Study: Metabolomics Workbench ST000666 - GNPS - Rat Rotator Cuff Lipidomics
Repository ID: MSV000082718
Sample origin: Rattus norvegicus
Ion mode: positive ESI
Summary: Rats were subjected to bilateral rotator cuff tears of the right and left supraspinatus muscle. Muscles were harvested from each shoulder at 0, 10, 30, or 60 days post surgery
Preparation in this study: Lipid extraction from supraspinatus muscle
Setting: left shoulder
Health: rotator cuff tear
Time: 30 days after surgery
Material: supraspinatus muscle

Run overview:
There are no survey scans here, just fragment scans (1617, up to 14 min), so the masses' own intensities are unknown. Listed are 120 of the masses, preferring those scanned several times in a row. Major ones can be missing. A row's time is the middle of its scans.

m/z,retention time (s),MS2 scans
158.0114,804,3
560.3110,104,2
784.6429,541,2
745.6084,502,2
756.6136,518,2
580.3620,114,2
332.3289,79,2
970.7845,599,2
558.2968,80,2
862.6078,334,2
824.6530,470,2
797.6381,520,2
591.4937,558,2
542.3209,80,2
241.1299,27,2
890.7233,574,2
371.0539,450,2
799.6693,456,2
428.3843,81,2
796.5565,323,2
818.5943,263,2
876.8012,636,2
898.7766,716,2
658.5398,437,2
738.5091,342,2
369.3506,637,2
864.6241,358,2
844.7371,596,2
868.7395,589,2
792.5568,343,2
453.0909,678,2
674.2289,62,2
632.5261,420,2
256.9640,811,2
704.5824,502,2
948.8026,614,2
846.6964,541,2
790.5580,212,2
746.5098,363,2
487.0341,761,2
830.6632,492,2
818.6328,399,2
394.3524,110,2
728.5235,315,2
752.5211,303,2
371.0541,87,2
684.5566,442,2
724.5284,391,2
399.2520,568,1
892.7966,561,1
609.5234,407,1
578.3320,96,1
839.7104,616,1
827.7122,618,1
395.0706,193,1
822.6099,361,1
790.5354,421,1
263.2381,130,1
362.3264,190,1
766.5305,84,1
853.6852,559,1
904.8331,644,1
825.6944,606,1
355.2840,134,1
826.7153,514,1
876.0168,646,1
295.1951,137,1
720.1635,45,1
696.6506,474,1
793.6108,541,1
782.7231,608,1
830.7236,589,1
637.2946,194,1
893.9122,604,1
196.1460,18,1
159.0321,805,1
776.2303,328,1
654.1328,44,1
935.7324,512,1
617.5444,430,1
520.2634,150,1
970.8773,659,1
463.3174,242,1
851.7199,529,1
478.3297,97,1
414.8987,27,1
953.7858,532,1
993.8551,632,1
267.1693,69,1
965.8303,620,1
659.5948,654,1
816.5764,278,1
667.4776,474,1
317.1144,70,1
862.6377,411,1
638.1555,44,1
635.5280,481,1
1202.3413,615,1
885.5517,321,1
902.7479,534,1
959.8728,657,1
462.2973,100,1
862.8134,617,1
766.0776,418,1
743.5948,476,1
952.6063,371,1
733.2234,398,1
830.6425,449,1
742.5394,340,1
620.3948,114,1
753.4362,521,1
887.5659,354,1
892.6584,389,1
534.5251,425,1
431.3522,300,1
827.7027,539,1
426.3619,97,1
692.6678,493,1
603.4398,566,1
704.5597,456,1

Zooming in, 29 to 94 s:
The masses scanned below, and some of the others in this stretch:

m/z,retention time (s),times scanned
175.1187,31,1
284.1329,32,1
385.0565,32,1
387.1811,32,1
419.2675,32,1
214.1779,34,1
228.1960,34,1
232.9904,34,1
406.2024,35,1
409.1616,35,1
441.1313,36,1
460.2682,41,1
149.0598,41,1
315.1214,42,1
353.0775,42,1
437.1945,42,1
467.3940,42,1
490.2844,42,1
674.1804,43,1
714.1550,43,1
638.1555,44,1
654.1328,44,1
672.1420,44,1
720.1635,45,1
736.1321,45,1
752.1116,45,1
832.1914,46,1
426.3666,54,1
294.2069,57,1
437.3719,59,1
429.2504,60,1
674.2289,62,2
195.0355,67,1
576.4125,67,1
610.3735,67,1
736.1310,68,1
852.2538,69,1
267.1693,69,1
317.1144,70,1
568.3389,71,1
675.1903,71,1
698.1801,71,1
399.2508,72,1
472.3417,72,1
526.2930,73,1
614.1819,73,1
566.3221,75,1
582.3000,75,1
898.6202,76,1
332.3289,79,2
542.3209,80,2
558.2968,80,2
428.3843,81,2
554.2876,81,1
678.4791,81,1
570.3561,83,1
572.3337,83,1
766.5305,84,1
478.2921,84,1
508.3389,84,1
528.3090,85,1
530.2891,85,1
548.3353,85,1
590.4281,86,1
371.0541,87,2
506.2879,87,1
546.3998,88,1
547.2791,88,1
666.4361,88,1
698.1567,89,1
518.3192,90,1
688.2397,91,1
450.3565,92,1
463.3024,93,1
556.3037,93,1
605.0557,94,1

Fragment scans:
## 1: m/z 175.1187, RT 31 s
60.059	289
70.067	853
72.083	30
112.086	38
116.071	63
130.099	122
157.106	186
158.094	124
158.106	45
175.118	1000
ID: Ion formula C6H15N4O2+; adduct and structure open. A better scan would help confirm this.

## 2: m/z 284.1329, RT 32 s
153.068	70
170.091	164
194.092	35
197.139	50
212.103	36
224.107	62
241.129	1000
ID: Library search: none. Tentative formulas, best first: C10H22NO8+, score 0.14.

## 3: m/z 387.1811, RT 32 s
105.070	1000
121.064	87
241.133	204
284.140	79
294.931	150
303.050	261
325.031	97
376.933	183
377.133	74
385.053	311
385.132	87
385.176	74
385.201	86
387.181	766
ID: [M+H]+ of C22H26O6; best candidate, uncertain: Cc1ccc(C2OC3COC(c4ccc(C)cc4)OC3C(C(O)CO)O2)cc1.

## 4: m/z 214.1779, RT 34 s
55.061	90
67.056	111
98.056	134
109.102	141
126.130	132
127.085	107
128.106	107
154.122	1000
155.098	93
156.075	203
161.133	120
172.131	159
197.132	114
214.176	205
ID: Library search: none. Formula: undetermined. Precursor loses C3H6 to 172.131.

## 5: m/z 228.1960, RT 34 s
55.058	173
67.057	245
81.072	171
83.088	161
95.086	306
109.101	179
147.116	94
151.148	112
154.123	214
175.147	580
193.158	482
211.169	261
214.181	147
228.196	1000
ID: Ion formula C13H26NO2+; adduct and structure open.

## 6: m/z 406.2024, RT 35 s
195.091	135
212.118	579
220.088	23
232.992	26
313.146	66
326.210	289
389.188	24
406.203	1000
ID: Ion formula C26H24N5+; adduct and structure open.

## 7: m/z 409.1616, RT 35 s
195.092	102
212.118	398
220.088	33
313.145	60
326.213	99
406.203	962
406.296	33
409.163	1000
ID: Elutes with scan 3, and the two masses fit one molecule, C22H26O6, as [M+H]+ there and [M+Na]+ here. So this ion is probably C22H26NaO6+.

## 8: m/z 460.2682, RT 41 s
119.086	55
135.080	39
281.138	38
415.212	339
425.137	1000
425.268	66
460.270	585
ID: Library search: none. Formula: undetermined. Precursor loses C2H7N to 415.212. Low-mass fragments fit 119.086 C9H11+.

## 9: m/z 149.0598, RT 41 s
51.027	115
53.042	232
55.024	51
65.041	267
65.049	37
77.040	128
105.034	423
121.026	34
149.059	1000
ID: [M+H-H2O]+ of C9H10O3; best candidate, uncertain: 2-Hydroxyethyl benzoate, O=C(OCCO)c1ccccc1.

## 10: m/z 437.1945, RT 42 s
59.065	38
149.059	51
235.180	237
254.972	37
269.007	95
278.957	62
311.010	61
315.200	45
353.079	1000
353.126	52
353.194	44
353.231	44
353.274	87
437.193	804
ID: Best ion formula, uncertain: C24H30NaO6+. This ion alone may not settle the call. Some main peaks are unassigned, so the spectrum may be mixed.

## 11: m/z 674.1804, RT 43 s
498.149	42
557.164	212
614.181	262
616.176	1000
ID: Best formula C23H36N3O18P as [M+H]+; not identified further.

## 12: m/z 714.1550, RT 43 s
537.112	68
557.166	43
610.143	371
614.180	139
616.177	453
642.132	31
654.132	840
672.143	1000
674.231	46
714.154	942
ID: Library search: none. Formula: undetermined. Precursor loses C2H2O to 672.143, C2H4O2 to 654.132, H3PO4 to 616.177.

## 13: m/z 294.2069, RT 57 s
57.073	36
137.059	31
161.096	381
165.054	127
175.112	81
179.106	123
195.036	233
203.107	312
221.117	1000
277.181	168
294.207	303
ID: Ion formula C17H28NO3+; adduct and structure open.

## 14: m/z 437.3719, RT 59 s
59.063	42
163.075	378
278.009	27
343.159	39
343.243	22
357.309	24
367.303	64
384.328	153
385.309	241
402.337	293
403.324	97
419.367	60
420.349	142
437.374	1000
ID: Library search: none. Tentative formulas, best first: C26H49N2O3+, score 0.79.

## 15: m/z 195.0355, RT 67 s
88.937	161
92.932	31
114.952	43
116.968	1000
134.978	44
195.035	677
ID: Reads as inorganic or metal-containing ion.

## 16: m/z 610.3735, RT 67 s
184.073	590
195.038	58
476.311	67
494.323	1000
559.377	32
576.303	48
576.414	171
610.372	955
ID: Likely the lipid PC 21:1;O2 (C29H56NO10P, [M+H]+). A better scan would help confirm this.

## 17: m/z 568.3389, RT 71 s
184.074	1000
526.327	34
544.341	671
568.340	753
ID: A weak lead: LPC 22:6, C30H50NO7P, [M+H]+.

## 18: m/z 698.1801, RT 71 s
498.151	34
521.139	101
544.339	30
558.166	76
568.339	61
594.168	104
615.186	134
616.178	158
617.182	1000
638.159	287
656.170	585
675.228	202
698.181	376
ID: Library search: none. Formula: undetermined. Precursor loses C2H2O to 656.170, C2H4O2 to 638.159.

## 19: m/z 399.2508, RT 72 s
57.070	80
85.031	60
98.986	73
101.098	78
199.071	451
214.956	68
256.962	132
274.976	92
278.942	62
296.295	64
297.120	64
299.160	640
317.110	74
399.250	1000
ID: Best ion formula, uncertain: C18H40O7P+. A better scan would help confirm this.

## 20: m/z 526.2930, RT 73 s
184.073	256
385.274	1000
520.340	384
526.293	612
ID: Ion formula C27H45NO7P+; adduct and structure open.

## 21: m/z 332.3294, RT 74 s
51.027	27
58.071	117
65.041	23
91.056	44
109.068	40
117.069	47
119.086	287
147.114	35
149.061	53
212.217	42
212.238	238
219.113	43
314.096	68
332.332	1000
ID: Tentatively dodecyl-[(4-ethylphenyl)methyl]-dimethylazanium, CCCCCCCCCCCC[N+](C)(C)Cc1ccc(CC)cc1 or a related isomer (C23H42N, [M]+). A better scan would help confirm this.

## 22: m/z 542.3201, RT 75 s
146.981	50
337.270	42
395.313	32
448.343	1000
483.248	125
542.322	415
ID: Best ion formula, uncertain: C26H50NNaO7P+. A better scan would help confirm this.

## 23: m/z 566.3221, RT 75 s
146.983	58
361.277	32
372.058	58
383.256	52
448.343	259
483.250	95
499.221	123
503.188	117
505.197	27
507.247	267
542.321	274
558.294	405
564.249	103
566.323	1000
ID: Ion formula C28H50NNaO7P+; adduct and structure open.

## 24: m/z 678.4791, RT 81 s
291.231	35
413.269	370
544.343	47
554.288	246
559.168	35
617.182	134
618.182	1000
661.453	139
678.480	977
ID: Best ion formula, uncertain: C35H68NO11+. Some main peaks are unassigned, so the spectrum may be mixed.

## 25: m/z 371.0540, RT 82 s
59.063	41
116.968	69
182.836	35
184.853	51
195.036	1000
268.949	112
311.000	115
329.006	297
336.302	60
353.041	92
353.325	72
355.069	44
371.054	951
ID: Best ion formula, uncertain: C22H11O6+. Possibly formed in the source.

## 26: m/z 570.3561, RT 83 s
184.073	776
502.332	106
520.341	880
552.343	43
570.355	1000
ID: Ion formula C30H53NO7P+; adduct and structure open.

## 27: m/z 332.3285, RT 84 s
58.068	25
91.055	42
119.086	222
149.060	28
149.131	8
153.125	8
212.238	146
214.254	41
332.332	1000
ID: Likely dodecyl-[(4-ethylphenyl)methyl]-dimethylazanium, CCCCCCCCCCCC[N+](C)(C)Cc1ccc(CC)cc1 or a close isomer (C23H42N, [M]+).

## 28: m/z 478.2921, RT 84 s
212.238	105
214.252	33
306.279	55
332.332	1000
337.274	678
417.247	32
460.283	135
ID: [M+H]+ of LPE 18:2, C23H44NO7P (rule-based lipid annotation).

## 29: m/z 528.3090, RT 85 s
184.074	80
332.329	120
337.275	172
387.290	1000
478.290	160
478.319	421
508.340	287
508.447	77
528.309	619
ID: Ion formula C27H47NO7P+; adduct and structure open.

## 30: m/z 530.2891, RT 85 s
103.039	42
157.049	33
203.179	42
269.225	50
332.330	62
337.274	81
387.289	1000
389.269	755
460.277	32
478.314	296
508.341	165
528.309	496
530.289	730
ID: Best ion formula, uncertain: C26H45NO8P+. Class: Glycerophospholipids. A better scan would help confirm this.

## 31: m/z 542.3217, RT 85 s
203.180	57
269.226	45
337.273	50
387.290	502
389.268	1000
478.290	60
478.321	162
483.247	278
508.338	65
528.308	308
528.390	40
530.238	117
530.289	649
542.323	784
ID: Ion C26H50NNaO7P+, likely [M+Na]+ of C26H50NO7P; structure open. Class: Glycerophospholipids. A better scan would help confirm this.

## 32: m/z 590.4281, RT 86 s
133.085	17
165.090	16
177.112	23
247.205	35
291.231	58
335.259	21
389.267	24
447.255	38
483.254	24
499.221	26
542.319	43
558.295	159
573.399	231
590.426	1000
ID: Best ion formula, uncertain: C31H60NO9+. A better scan would help confirm this.
Candidates for C31H56O9 [M+NH4]+, with the chance of each:
  CCCCCCCCCc1ccc(OCCOCCOCCOCCOCCOCCOCCOCCO)cc1 (0.28)
  CCCCCCC(C)(C)c1ccc(OCCOCCOCCOCCOCCOCCOCCOCCO)cc1 (0.05)
  CCCCC(CCCC)c1ccc(OCCOCCOCCOCCOCCOCCOCCOCCO)cc1 (0.03)
  something else (0.64)

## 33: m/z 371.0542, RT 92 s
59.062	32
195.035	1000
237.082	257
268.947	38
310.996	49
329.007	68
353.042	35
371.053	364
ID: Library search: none. Tentative formulas, best first: C14H15N2O8S+, score 0.72. If right, neutral C14H14N2O8S, [M+H]+.

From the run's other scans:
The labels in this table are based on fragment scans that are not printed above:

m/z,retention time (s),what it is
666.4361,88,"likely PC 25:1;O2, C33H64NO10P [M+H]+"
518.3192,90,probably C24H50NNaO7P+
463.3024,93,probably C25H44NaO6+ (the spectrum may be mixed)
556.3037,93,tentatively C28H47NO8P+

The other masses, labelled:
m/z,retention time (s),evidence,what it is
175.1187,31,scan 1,probably C6H15N4O2+
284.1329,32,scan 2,unknown
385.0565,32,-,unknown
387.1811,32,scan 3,"tentatively Cc1ccc(C2OC3COC(c4ccc(C)cc4)OC3C(C(O)CO)O2)cc1, C22H26O6 [M+H]+"
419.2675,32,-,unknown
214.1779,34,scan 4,unknown
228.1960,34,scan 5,C13H26NO2+
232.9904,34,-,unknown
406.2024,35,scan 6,C26H24N5+
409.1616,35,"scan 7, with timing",probably [M+Na]+ of the molecule that gives 387.1811 (C22H26O6)
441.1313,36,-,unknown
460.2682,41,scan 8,unknown
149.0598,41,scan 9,"tentatively 2-Hydroxyethyl benzoate, C9H10O3 [M+H-H2O]+, usually a lab contaminant"
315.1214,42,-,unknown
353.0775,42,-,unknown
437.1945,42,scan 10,tentatively C24H30NaO6+ (the spectrum may be mixed)
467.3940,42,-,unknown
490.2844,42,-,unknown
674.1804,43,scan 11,probably C23H36N3O18P [M+H]+
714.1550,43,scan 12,unknown
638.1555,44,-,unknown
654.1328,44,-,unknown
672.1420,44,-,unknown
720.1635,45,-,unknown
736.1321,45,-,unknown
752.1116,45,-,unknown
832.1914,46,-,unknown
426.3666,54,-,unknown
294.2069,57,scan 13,C17H28NO3+
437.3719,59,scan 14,unknown
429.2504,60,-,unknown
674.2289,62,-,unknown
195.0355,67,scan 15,probably an inorganic or metal-containing ion
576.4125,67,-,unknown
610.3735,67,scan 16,"likely PC 21:1;O2, C29H56NO10P [M+H]+"
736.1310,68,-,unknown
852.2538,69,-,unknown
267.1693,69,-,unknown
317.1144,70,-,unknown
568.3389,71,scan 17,"tentatively LPC 22:6, C30H50NO7P [M+H]+"
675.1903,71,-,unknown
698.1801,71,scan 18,unknown
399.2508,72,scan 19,tentatively C18H40O7P+
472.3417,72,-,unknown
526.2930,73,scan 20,C27H45NO7P+
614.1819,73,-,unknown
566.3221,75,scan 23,probably C28H50NNaO7P+
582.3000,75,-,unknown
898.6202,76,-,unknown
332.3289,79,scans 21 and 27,"likely dodecyl-[(4-ethylphenyl)methyl]-dimethylazanium or an isomer, C23H42N [M]+, usually a lab contaminant"
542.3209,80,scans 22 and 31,probably C26H50NO7P [M+Na]+
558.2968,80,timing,probably [M+K]+ of the molecule that gives 542.3209 (C26H50NO7P)
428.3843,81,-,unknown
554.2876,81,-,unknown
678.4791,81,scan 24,tentatively C35H68NO11+ (the spectrum may be mixed)
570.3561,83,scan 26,C30H53NO7P+
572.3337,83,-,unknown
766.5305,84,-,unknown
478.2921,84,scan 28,"LPE 18:2, C23H44NO7P [M+H]+"
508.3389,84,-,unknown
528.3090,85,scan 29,C27H47NO7P+
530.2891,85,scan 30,tentatively C26H45NO8P+
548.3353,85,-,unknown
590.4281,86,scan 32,tentatively C31H60NO9+
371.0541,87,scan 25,tentatively C22H11O6+
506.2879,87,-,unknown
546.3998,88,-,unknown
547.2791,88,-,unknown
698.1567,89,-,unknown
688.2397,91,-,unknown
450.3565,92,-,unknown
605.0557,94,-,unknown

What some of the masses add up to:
- At 32 s, 2 masses probably come from one molecule, tentatively Cc1ccc(C2OC3COC(c4ccc(C)cc4)OC3C(C(O)CO)O2)cc1 (C22H26O6): 387.1811 [M+H]+ and 409.1616 [M+Na]+.
- At 80 s, 2 masses probably come from one molecule, C26H50NO7P: 542.3209 [M+Na]+ and 558.2968 [M+K]+.